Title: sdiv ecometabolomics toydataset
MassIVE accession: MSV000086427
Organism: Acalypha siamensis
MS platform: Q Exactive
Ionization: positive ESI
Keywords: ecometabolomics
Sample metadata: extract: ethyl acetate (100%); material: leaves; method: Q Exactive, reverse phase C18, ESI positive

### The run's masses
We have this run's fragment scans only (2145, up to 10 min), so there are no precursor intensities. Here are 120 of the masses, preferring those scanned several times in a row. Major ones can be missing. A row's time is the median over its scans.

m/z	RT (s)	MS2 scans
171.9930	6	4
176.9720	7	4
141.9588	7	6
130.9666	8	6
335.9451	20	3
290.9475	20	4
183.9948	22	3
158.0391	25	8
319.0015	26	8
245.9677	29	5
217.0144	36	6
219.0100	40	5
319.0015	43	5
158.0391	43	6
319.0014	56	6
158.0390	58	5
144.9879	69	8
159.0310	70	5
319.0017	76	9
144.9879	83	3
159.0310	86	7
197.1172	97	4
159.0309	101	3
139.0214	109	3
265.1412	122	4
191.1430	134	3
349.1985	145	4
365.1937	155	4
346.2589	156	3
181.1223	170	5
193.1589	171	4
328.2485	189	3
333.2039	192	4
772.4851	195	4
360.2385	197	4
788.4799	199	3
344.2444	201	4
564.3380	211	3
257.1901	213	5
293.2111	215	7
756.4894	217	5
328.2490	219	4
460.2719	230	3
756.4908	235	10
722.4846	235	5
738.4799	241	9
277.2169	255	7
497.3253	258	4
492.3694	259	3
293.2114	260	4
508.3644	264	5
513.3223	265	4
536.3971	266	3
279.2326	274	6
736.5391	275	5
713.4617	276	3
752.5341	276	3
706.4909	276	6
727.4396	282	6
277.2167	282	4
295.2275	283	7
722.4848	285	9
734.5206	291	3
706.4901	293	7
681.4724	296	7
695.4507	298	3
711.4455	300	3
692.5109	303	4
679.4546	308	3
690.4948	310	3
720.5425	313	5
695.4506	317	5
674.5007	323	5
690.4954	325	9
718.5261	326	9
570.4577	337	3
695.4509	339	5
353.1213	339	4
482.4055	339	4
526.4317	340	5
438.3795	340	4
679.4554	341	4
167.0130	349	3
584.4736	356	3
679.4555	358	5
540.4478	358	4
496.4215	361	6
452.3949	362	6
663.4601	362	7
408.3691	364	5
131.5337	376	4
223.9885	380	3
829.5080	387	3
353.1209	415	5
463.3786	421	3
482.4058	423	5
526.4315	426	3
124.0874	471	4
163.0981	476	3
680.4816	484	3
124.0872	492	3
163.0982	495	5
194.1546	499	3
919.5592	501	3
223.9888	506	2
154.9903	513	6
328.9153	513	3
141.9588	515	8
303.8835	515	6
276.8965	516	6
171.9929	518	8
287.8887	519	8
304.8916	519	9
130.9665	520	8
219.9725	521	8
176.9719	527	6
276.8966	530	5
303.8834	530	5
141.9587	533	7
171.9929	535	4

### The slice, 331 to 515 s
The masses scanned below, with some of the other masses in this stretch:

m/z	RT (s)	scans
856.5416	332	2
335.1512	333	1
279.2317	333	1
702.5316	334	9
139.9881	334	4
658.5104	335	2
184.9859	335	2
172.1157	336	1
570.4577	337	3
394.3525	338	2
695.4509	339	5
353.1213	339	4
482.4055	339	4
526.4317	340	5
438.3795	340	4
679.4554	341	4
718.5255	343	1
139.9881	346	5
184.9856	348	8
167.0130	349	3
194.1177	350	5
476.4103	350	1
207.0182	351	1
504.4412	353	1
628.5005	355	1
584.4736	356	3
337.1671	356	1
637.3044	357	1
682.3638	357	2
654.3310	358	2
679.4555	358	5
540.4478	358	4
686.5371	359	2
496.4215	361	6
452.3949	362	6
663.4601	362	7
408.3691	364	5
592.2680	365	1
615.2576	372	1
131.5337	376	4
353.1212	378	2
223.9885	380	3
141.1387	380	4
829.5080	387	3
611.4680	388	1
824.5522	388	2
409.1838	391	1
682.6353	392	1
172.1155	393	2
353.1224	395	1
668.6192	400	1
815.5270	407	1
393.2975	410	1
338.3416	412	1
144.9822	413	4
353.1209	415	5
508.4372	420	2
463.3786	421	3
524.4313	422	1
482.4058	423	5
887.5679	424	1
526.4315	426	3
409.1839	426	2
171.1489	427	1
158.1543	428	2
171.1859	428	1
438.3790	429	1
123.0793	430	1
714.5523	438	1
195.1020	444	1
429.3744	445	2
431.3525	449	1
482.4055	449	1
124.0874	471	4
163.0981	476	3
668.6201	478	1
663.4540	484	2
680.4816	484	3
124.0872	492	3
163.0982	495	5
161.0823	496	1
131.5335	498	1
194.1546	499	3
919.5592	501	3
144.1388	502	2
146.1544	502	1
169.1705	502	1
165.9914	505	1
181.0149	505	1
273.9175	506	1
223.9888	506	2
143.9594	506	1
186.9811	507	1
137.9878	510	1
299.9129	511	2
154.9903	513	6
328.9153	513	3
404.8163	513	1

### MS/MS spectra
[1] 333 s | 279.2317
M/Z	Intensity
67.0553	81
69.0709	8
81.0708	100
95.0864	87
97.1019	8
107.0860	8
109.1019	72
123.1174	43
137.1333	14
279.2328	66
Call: The ion is C18H31O2+. Estimated probability 1.00. Class: Fatty Acyls.
Fragment ions:
  67.0553 C5H7+
  69.0709 C5H9+
  81.0708 C6H9+ (C12H22O2 lost)
  95.0864 C7H11+ (C11H20O2 lost)
  97.1019 C7H13+ (C11H18O2 lost)
  107.0860 C8H11+ (C10H20O2 lost)
  109.1019 C8H13+ (C10H18O2 lost)
  123.1174 C9H15+ (C9H16O2 lost)
  137.1333 C10H17+ (C8H14O2 lost)
  279.2328 C18H31O2+ precursor

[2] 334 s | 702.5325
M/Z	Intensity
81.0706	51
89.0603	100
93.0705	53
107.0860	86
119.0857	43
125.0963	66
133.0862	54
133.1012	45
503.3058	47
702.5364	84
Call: Best ion formula, uncertain: C35H76NO12+. This scan alone may not settle the call. Estimated probability 0.81.
Fragment ions:
  81.0706 C6H9+
  89.0603 C4H9O2+
  93.0705 C7H9+
  107.0860 C8H11+
  119.0857 C9H11+
  125.0963 C8H13O+
  133.0862 C6H13O3+
  133.1012 C10H13+
  503.3058 C22H47O12+ (C13H29N lost)
  702.5364 C35H76NO12+ precursor
Candidates for C35H72O12 [M+NH4]+, with the chance of each:
  CCCCCCCCCCCCCOCCOCCOCCOCCOCCOCCOCCOCCOCCOCCOCCO (0.33)
  CC(C)CCCCCCCCCCOCCOCCOCCOCCOCCOCCOCCOCCOCCOCCOCCO (0.03)
  none of these (0.64)

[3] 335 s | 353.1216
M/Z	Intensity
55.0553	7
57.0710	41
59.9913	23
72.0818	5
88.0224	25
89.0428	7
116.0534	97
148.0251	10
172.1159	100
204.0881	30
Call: Small ions: 57.0710 C4H9+, 55.0553 C4H7+.

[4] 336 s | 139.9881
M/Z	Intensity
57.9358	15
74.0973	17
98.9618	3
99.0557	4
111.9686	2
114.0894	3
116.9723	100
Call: Likely inorganic or metal-containing ion. This scan alone may not settle the call. Estimated probability 0.78.

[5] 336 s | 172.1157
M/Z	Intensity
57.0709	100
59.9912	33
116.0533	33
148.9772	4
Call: Ion C9H18NS+, likely [M+H]+ of C9H17NS; structure open. Estimated probability 0.95.
Fragment ions:
  57.0709 C4H9+ (C5H9NS lost)
  59.9912 CH2NS+ (C8H16 lost)
  116.0533 C5H10NS+ (C4H8 lost)
Candidates for C9H17NS [M+H]+, with the chance of each:
  1-isothiocyanato-2,4,4-trimethylpentane, CC(CN=C=S)CC(C)(C)C (0.15)
  CC(C)CCCCCN=C=S (in silico) (0.07)
  1-isothiocyanatooctane, CCCCCCCCN=C=S (0.05)
  none of these (0.73)

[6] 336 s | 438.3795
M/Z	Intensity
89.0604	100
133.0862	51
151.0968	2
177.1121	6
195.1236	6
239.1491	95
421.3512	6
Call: Ion C23H52NO6+, likely [M+NH4]+ of C23H48O6; structure open. Estimated probability 0.89. Class: Organooxygen compounds.
Fragment ions:
  195.1236 C8H19O5+
  239.1491 C10H23O6+ (C13H29N lost)
Candidates for C23H48O6 [M+NH4]+, with the chance of each:
  2-[2-[2-[2-(2-tridecoxyethoxy)ethoxy]ethoxy]ethoxy]ethanol, CCCCCCCCCCCCCOCCOCCOCCOCCOCCO (0.20)
  CCCCCCCCCCCC(C)OCCOCCOCCOCCOCCO (in silico) (0.11)
  none of these (0.69)

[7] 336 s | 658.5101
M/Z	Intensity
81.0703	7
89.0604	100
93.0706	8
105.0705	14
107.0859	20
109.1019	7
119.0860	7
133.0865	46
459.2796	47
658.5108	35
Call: Ion C33H72NO11+, likely [M+NH4]+ of C33H68O11; structure open. Estimated probability 0.74. Class: Organooxygen compounds.
Fragment ions:
  81.0703 C6H9+
  89.0604 C4H9O2+
  93.0706 C7H9+
  105.0705 C8H9+
  107.0859 C8H11+
  109.1019 C8H13+
  119.0860 C9H11+
  133.0865 C6H13O3+
  459.2796 C20H43O11+ (C13H29N lost)
  658.5108 C33H72NO11+ precursor
Candidates for C33H68O11 [M+NH4]+, with the chance of each:
  C13-Alcohol-10-ethoxylate, CCCCCCCCCCCCCOCCOCCOCCOCCOCCOCCOCCOCCOCCOCCO (0.22)
  CCCCCCCCCCCC(C)OCCOCCOCCOCCOCCOCCOCCOCCOCCOCCO (0.20)
  CC(C)CCCCCCCCCCOCCOCCOCCOCCOCCOCCOCCOCCOCCOCCO (0.05)
  none of these (0.53)

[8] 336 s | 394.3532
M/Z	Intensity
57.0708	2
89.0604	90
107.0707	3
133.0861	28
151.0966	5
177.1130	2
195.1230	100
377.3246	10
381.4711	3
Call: Ion C21H48NO5+, likely [M+NH4]+ of C21H44O5; structure open. Estimated probability 0.98. Class: Organooxygen compounds.
Fragment ions:
  151.0966 C6H15O4+
  195.1230 C8H19O5+ (C13H29N lost)
Candidates for C21H44O5 [M+NH4]+, with the chance of each:
  2-[2-[2-(2-tridecoxyethoxy)ethoxy]ethoxy]ethanol, CCCCCCCCCCCCCOCCOCCOCCOCCO (0.09)
  2-[2-[2-(2-tridecan-7-yloxyethoxy)ethoxy]ethoxy]ethanol, CCCCCCC(CCCCCC)OCCOCCOCCOCCO (0.06)
  CCCCCCCCCCCC(C)OCCOCCOCCOCCO (in silico) (0.04)
  none of these (0.81)

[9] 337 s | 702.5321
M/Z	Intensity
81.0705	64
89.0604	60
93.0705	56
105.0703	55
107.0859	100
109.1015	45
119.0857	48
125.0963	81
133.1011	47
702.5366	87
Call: Best ion formula, uncertain: C35H76NO12+. This scan alone may not settle the call. Estimated probability 0.67.
Fragment ions:
  81.0705 C6H9+
  89.0604 C4H9O2+
  93.0705 C7H9+
  105.0703 C8H9+
  107.0859 C8H11+
  109.1015 C8H13+
  119.0857 C9H11+
  125.0963 C8H13O+
  133.1011 C10H13+
  702.5366 C35H76NO12+ precursor
Candidates for C35H72O12 [M+NH4]+, with the chance of each:
  CCCCCCCCCCCCCOCCOCCOCCOCCOCCOCCOCCOCCOCCOCCOCCO (0.29)
  none of these (0.71)

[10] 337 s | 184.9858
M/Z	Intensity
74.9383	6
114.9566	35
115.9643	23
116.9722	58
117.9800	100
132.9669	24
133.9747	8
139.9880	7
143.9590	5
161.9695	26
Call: Likely inorganic or metal-containing ion. Estimated probability 0.80.

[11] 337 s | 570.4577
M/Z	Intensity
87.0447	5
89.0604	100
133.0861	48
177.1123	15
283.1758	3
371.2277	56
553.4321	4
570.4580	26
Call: Ion C29H64NO9+, likely [M+NH4]+ of C29H60O9; structure open. Estimated probability 0.96. Class: Organooxygen compounds.
Fragment ions:
  87.0447 C4H7O2+
  89.0604 C4H9O2+
  133.0861 C6H13O3+
  177.1123 C8H17O4+
  371.2277 C16H35O9+ (C13H29N lost)
  570.4580 C29H64NO9+ precursor
Candidates for C29H60O9 [M+NH4]+, with the chance of each:
  CCCCCCCCCCCC(C)OCCOCCOCCOCCOCCOCCOCCOCCO (0.26)
  CCCCCCCCCCCCCOCCOCCOCCOCCOCCOCCOCCOCCO (0.14)
  CCCCCCCCCCC(CC)OCCOCCOCCOCCOCCOCCOCCOCCO (in silico) (0.04)
  CCCCCCC(CCCCCC)OCCOCCOCCOCCOCCOCCOCCOCCO (in silico) (0.03)
  none of these (0.53)

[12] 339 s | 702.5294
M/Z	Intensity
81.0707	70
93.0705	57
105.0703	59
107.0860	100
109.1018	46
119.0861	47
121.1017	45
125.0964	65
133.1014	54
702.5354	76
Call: Small ions: 133.1014 C10H13+, 121.1017 C9H13+, 119.0861 C9H11+, 109.1018 C8H13+, 107.0860 C8H11+, 105.0703 C8H9+, 93.0705 C7H9+, 81.0707 C6H9+.

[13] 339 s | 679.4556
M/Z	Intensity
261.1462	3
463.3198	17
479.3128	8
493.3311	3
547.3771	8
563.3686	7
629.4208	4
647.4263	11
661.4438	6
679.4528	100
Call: Precursor loses H2O to 661.4438.

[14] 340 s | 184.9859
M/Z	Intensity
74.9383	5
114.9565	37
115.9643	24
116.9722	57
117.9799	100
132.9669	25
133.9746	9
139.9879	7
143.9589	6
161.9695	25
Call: Likely inorganic or metal-containing ion. Estimated probability 0.80.

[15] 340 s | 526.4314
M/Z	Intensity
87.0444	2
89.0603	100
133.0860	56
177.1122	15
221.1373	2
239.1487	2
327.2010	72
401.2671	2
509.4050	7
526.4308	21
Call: Ion C27H60NO8+, likely [M+NH4]+ of C27H56O8; structure open. Estimated probability 0.99. Class: Organooxygen compounds.
Fragment ions:
  327.2010 C14H31O8+ (C13H29N lost)
  509.4050 C27H57O8+ (NH3 lost)
  526.4308 C27H60NO8+ precursor
Candidates for C27H56O8 [M+NH4]+, with the chance of each:
  CCCCCCCCCCCCCOCCOCCOCCOCCOCCOCCOCCO (0.19)
  CCCCCCCCCCCC(C)OCCOCCOCCOCCOCCOCCOCCO (in silico) (0.10)
  none of these (0.71)

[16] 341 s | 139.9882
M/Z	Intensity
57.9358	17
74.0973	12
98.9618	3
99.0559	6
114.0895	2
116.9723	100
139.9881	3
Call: Likely inorganic or metal-containing ion. This scan alone may not settle the call. Estimated probability 0.76.

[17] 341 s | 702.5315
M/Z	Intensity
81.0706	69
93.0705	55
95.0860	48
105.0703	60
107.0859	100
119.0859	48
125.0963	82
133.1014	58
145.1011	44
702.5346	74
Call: Candidate ion formulas, none certain: C42H72NO7+, score 0.78. Top candidate: [M+H]+ of C42H71NO7. Under C42H72NO7+: fragment formulas: 145.1011 C11H13+, 133.1014 C10H13+, 125.0963 C8H13O+, 119.0859 C9H11+, 107.0859 C8H11+, 105.0703 C8H9+, 95.0860 C7H11+, 93.0705 C7H9+, 81.0706 C6H9+.

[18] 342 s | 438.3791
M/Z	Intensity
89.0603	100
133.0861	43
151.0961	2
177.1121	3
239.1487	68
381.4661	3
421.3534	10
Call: Ion C23H52NO6+, likely [M+NH4]+ of C23H48O6; structure open. Estimated probability 0.89. Class: Organooxygen compounds.
Fragment ions:
  239.1487 C10H23O6+ (C13H29N lost)
  421.3534 C23H49O6+ (NH3 lost)
Candidates for C23H48O6 [M+NH4]+, with the chance of each:
  2-[2-[2-[2-(2-tridecoxyethoxy)ethoxy]ethoxy]ethoxy]ethanol, CCCCCCCCCCCCCOCCOCCOCCOCCOCCO (0.13)
  CCCCCCCCCCCC(C)OCCOCCOCCOCCOCCO (in silico) (0.08)
  CCCCCCCC(CCCCC)OCCOCCOCCOCCOCCO (0.03)
  none of these (0.76)

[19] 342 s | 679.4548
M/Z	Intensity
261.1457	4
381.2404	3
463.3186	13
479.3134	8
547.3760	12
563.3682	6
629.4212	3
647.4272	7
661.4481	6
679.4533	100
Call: Precursor loses H2O to 661.4481, CH4O to 647.4272. Candidate ion formulas, none certain: C37H63N2O9+, score 0.67. Top candidate: [M+H]+ of C37H62N2O9. Under C37H63N2O9+: assigned product ions: 661.4481 C37H61N2O8+, 647.4272 C36H59N2O8+, 629.4212 C36H57N2O7+, 563.3682 C31H51N2O7+, 547.3760 C31H51N2O6+, 479.3134 C26H43N2O6+, 463.3186 C26H43N2O5+, 381.2404 C20H33N2O5+, 261.1457 C11H21N2O5+.

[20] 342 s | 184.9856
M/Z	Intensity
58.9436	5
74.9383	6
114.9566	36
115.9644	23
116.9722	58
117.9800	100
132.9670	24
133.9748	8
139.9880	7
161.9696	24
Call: Likely inorganic or metal-containing ion. Estimated probability 0.80.

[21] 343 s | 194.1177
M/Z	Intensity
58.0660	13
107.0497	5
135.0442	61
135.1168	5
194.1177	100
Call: Ion C11H16NO2+, likely [M]+ of C11H16NO2; structure open. Estimated probability 0.88.
Fragment ions:
  58.0660 C3H8N+ (C8H8O2 lost)
  107.0497 C7H7O+ (C4H9NO lost)
  135.0442 C8H7O2+ (C3H9N lost)
  135.1168 C10H15+ (CHNO2 lost)
  194.1177 C11H16NO2+ precursor
Candidates for C11H16NO2 [M]+, with the chance of each:
  (4-carboxyphenyl)methyl-trimethylazanium, C[N+](C)(C)Cc1ccc(C(=O)O)cc1 (0.57)
  (3-carboxyphenyl)methyl-trimethylazanium, C[N+](C)(C)Cc1cccc(C(=O)O)c1 (0.06)
  none of these (0.37)

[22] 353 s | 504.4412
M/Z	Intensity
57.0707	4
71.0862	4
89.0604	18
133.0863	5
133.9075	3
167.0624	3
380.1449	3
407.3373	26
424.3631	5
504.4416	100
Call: Small ions: 89.0604 C4H9O2+, 71.0862 C5H11+, 57.0707 C4H9+.

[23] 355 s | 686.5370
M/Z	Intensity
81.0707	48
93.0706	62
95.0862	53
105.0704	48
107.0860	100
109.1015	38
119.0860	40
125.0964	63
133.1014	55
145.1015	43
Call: Candidate ion formulas, none certain: C42H72NO6+, score 0.74. Under C42H72NO6+: fragment formulas: 145.1015 C11H13+, 133.1014 C10H13+, 125.0964 C8H13O+, 119.0860 C9H11+, 109.1015 C8H13+, 107.0860 C8H11+, 105.0704 C8H9+, 95.0862 C7H11+, 93.0706 C7H9+, 81.0707 C6H9+.

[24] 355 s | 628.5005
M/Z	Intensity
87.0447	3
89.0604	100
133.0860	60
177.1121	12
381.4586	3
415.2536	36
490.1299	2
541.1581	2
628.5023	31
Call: [M+NH4]+ of C32H66O10; a weak lead is CCCCCCCCCCCCCCOCCOCCOCCOCCOCCOCCOCCOCCOCCO or something close to it. Estimated probability 0.66. Class: Organooxygen compounds.
Fragment ions:
  89.0604 C4H9O2+
  133.0860 C6H13O3+
  177.1121 C8H17O4+
  415.2536 C18H39O10+
  628.5023 C32H70NO10+ precursor

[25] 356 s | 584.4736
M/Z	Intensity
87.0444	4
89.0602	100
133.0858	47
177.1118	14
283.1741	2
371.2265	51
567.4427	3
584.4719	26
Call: [M+NH4]+ of C30H62O9; a weak lead is CCCCCCCCCCCCCCOCCOCCOCCOCCOCCOCCOCCOCCO or something close to it. Estimated probability 0.60. Class: Organooxygen compounds.
Fragment ions:
  89.0602 C4H9O2+
  133.0858 C6H13O3+
  177.1118 C8H17O4+
  584.4719 C30H66NO9+ precursor

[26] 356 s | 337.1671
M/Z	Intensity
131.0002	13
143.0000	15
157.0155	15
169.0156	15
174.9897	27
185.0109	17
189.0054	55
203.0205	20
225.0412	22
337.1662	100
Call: Likely metal adduct ion. Estimated probability 0.88.

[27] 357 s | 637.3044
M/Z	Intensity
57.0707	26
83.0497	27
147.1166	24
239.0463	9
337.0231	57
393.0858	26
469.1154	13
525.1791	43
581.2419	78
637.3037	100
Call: Best ion formula, uncertain: C33H51O8P2+. Estimated probability 0.66.
Fragment ions:
  57.0707 C4H9+
  83.0497 C5H7O+
  147.1166 C11H15+
  393.0858 C15H23O8P2+
  525.1791 C25H35O8P2+ (C8H16 lost)
  581.2419 C29H43O8P2+ (C4H8 lost)
  637.3037 C33H51O8P2+ precursor

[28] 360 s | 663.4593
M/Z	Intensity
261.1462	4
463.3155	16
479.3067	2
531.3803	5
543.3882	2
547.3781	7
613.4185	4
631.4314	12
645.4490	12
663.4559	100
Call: Precursor loses H2O to 645.4490.

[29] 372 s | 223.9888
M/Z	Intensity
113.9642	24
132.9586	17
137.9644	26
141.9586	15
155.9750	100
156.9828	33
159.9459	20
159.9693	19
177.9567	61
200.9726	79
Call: Likely inorganic or metal-containing ion. Estimated probability 0.80.

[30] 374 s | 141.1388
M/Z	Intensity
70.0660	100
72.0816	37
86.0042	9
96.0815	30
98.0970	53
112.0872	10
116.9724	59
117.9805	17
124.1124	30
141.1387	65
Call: Ion C8H17N2+, likely [M+H]+ of C8H16N2; structure open. Estimated probability 0.82.
Fragment ions:
  70.0660 C4H8N+ (C4H9N lost)
  72.0816 C4H10N+ (C4H7N lost)
  96.0815 C6H10N+ (C2H7N lost)
  98.0970 C6H12N+ (C2H5N lost)
  124.1124 C8H14N+ (NH3 lost)
  141.1387 C8H17N2+ precursor

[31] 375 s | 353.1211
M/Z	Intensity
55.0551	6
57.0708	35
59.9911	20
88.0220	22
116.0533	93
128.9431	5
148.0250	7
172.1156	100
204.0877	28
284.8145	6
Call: Small ions: 57.0708 C4H9+, 55.0551 C4H7+.

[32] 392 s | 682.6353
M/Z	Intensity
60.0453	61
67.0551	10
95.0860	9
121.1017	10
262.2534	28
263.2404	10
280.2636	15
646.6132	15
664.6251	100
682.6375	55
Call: Probably Cer 42:1;O4, C42H83NO5, as [M+H]+. Estimated probability 0.89.
Fragment ions:
  60.0453 C2H6NO+
  67.0551 C5H7+
  95.0860 C7H11+
  121.1017 C9H13+
  262.2534 C18H32N+
  280.2636 C18H34NO+
  646.6132 C42H80NO3+ (2 H2O lost)
  664.6251 C42H82NO4+ (H2O lost)
  682.6375 C42H84NO5+ precursor

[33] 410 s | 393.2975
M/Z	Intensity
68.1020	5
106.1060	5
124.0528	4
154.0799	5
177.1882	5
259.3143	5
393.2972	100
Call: The ion is C22H42NaO4+. This ion alone may not settle the call.

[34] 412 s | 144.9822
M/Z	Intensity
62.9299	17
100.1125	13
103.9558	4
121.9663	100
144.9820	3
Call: Likely inorganic or metal-containing ion. This scan alone may not settle the call. Estimated probability 0.60.

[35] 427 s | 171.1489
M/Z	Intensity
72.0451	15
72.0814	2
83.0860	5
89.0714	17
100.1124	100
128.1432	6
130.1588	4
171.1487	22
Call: Ion C9H19N2O+, likely [M+H]+ of C9H18N2O; structure open. Estimated probability 0.87.
Fragment ions:
  72.0451 C3H6NO+ (C6H13N lost)
  83.0860 C6H11+ (C3H8N2O lost)
  89.0714 C3H9N2O+ (C6H10 lost)
  100.1124 C6H14N+ (C3H5NO lost)
  128.1432 C8H18N+ (HNCO lost)
  171.1487 C9H19N2O+ precursor
Candidates for C9H18N2O [M+H]+, with the chance of each:
  2-amino-N-cyclohexylpropanamide, CC(N)C(=O)NC1CCCCC1 (0.21)
  none of these (0.79)

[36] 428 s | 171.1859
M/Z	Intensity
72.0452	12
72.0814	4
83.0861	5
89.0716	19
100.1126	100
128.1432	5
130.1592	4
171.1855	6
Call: Ion C10H23N2+, likely [M+H]+ of C10H22N2; structure open. Estimated probability 0.89.
Fragment ions:
  83.0861 C6H11+ (C4H12N2 lost)
  100.1126 C6H14N+ (C4H9N lost)
  128.1432 C8H18N+ (C2H5N lost)
  171.1855 C10H23N2+ precursor

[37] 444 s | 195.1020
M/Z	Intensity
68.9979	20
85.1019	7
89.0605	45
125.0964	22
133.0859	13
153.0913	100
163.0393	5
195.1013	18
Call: Ion C11H15O3+, likely [M+H]+ of C11H14O3; structure open. Estimated probability 0.76.
Fragment ions:
  68.9979 C3HO2+ (C8H14O lost)
  125.0964 C8H13O+ (C3H2O2 lost)
  153.0913 C9H13O2+ (C2H2O lost)
  195.1013 C11H15O3+ precursor

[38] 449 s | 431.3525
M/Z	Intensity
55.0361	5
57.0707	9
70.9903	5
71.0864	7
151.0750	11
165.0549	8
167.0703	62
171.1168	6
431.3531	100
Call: The ion is C28H47O3+. This scan alone may not settle the call. Estimated probability 0.92.
Fragment ions:
  57.0707 C4H9+
  71.0864 C5H11+
  151.0750 C9H11O2+
  165.0549 C9H9O3+
  167.0703 C9H11O3+
  171.1168 C13H15+
  431.3531 C28H47O3+ precursor
Candidates for C28H46O3 [M+H]+, with the chance of each:
  CC(=CCC1=C(O)C(C)=C(C)C(=O)C1=O)CCCC(C)CCCC(C)CCCC(C)C (0.21)
  CC1=C(C)C2=C(CCC(C)(CCCC(C)CCCC(C)CCCC(C)C)O2)C(=O)C1=O (0.15)
  none of these (0.64)

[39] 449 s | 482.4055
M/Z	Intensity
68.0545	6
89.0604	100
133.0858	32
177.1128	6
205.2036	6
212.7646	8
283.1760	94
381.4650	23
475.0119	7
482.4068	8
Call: Ion C25H56NO7+, likely [M+NH4]+ of C25H52O7; structure open. Estimated probability 0.90. Class: Organooxygen compounds.
Fragment ions:
  283.1760 C12H27O7+ (C13H29N lost)
  482.4068 C25H56NO7+ precursor
Candidates for C25H52O7 [M+NH4]+, with the chance of each:
  CCCCCCCCCCCCCOCCOCCOCCOCCOCCOCCO (0.28)
  CCCCCCCCCCCC(C)OCCOCCOCCOCCOCCOCCO (in silico) (0.06)
  none of these (0.66)

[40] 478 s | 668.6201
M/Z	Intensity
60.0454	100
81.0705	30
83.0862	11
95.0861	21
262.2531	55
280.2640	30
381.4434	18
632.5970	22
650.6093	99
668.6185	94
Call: Ion C41H82NO5+, likely [M+H]+ of C41H81NO5; structure open. Estimated probability 0.80.
Fragment ions:
  60.0454 C2H6NO+
  81.0705 C6H9+
  83.0862 C6H11+
  95.0861 C7H11+
  262.2531 C18H32N+
  280.2640 C18H34NO+
  632.5970 C41H78NO3+ (2 H2O lost)
  650.6093 C41H80NO4+ (H2O lost)
  668.6185 C41H82NO5+ precursor

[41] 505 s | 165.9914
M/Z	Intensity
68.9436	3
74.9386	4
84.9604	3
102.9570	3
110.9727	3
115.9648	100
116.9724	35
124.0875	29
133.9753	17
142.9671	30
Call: Likely inorganic or metal-containing ion. Estimated probability 0.80.

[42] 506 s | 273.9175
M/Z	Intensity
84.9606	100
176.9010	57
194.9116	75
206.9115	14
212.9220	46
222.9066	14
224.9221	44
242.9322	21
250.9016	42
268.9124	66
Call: Likely inorganic or metal-containing ion. Estimated probability 0.80.

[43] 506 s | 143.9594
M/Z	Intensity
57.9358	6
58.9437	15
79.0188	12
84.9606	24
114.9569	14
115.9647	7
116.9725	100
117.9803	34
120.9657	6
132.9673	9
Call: Likely inorganic or metal-containing ion. Estimated probability 0.80.

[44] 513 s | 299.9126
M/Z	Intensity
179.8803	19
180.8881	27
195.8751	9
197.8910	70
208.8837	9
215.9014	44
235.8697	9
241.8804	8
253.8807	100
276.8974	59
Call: Likely inorganic or metal-containing ion. Estimated probability 0.80.

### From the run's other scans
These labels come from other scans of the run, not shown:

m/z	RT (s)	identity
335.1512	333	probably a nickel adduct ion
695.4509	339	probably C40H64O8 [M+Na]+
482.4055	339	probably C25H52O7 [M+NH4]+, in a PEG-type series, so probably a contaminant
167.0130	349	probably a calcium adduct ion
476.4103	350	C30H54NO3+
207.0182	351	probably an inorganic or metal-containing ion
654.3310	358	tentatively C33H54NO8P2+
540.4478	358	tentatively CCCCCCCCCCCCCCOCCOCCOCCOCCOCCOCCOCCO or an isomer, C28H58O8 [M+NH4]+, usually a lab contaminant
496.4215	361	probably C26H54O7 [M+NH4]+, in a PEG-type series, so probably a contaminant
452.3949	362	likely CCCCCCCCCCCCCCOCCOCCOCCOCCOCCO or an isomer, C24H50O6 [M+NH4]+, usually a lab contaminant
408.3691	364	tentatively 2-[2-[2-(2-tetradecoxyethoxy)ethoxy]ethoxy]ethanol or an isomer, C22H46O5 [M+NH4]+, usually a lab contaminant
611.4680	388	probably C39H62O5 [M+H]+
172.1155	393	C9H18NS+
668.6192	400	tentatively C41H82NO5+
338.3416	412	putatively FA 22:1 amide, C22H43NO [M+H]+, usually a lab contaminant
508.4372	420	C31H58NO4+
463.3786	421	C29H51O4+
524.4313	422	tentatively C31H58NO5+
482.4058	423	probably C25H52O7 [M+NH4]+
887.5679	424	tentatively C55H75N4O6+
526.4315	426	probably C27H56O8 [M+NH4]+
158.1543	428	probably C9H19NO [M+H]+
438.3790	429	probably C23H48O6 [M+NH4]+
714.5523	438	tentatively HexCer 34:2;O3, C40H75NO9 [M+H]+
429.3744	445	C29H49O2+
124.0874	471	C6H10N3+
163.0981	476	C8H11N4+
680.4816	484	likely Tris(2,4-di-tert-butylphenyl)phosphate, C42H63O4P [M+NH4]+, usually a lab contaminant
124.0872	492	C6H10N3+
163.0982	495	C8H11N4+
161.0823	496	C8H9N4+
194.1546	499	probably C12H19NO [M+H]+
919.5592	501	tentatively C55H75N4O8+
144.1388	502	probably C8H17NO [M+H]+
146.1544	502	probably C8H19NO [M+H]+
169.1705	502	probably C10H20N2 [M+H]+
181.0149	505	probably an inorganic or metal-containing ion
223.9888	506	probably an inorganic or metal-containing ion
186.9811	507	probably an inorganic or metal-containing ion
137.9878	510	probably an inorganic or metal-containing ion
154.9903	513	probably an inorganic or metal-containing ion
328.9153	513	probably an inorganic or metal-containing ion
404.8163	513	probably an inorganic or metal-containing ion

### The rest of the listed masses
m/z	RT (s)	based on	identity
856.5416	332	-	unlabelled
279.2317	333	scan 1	C18H31O2+
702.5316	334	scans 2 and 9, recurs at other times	tentatively C35H76NO12+ (perhaps background, or a peak's tail)
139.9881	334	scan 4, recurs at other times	probably an inorganic or metal-containing ion (perhaps background, or a peak's tail)
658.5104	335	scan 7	probably C33H68O11 [M+NH4]+
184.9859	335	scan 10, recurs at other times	probably an inorganic or metal-containing ion (perhaps background, or a peak's tail)
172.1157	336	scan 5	probably C9H17NS [M+H]+
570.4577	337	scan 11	probably C29H60O9 [M+NH4]+, in a PEG-type series, so probably a contaminant
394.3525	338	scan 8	probably C21H44O5 [M+NH4]+, in a PEG-type series, so probably a contaminant
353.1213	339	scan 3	unlabelled
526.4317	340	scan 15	probably C27H56O8 [M+NH4]+, in a PEG-type series, so probably a contaminant
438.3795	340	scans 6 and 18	probably C23H48O6 [M+NH4]+, in a PEG-type series, so probably a contaminant
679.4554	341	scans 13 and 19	unlabelled
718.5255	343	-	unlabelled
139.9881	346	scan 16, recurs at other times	probably an inorganic or metal-containing ion (perhaps background, or a peak's tail)
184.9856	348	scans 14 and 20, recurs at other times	probably an inorganic or metal-containing ion (perhaps background, or a peak's tail)
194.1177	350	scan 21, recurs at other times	probably C11H16NO2 [M]+ (perhaps background, or a peak's tail)
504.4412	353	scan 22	unlabelled
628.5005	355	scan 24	tentatively CCCCCCCCCCCCCCOCCOCCOCCOCCOCCOCCOCCOCCOCCO or an isomer, C32H66O10 [M+NH4]+, usually a lab contaminant
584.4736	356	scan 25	tentatively CCCCCCCCCCCCCCOCCOCCOCCOCCOCCOCCOCCOCCO or an isomer, C30H62O9 [M+NH4]+, usually a lab contaminant
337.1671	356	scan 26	probably a metal adduct ion
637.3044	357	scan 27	tentatively C33H51O8P2+
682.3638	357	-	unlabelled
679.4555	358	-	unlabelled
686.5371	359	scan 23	unlabelled
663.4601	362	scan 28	unlabelled
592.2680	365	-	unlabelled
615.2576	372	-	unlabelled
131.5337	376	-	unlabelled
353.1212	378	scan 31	unlabelled
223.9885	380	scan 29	probably an inorganic or metal-containing ion
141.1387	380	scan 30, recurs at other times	probably C8H16N2 [M+H]+ (perhaps background, or a peak's tail)
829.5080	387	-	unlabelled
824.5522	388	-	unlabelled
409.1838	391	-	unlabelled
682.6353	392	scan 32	likely Cer 42:1;O4, C42H83NO5 [M+H]+
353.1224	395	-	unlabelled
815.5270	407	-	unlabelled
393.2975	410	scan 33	probably C22H42NaO4+
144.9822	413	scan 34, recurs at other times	probably an inorganic or metal-containing ion (perhaps background, or a peak's tail)
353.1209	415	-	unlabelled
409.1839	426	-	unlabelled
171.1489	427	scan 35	probably C9H18N2O [M+H]+
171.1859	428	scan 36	probably C10H22N2 [M+H]+
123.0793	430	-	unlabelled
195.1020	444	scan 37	probably C11H14O3 [M+H]+
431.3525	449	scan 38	probably C28H47O3+
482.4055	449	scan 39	probably C25H52O7 [M+NH4]+
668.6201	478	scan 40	probably C41H81NO5 [M+H]+
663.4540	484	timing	probably [M+H]+ of the molecule that gives 680.4816 (likely Tris(2,4-di-tert-butylphenyl)phosphate), usually a lab contaminant
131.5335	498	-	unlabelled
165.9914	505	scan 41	probably an inorganic or metal-containing ion
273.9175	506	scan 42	probably an inorganic or metal-containing ion
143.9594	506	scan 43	probably an inorganic or metal-containing ion
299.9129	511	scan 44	probably an inorganic or metal-containing ion

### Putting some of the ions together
- At 484 s, 2 masses probably come from one molecule, likely Tris(2,4-di-tert-butylphenyl)phosphate (C42H63O4P), usually a lab contaminant: 680.4816 [M+NH4]+ and 663.4540 [M+H]+.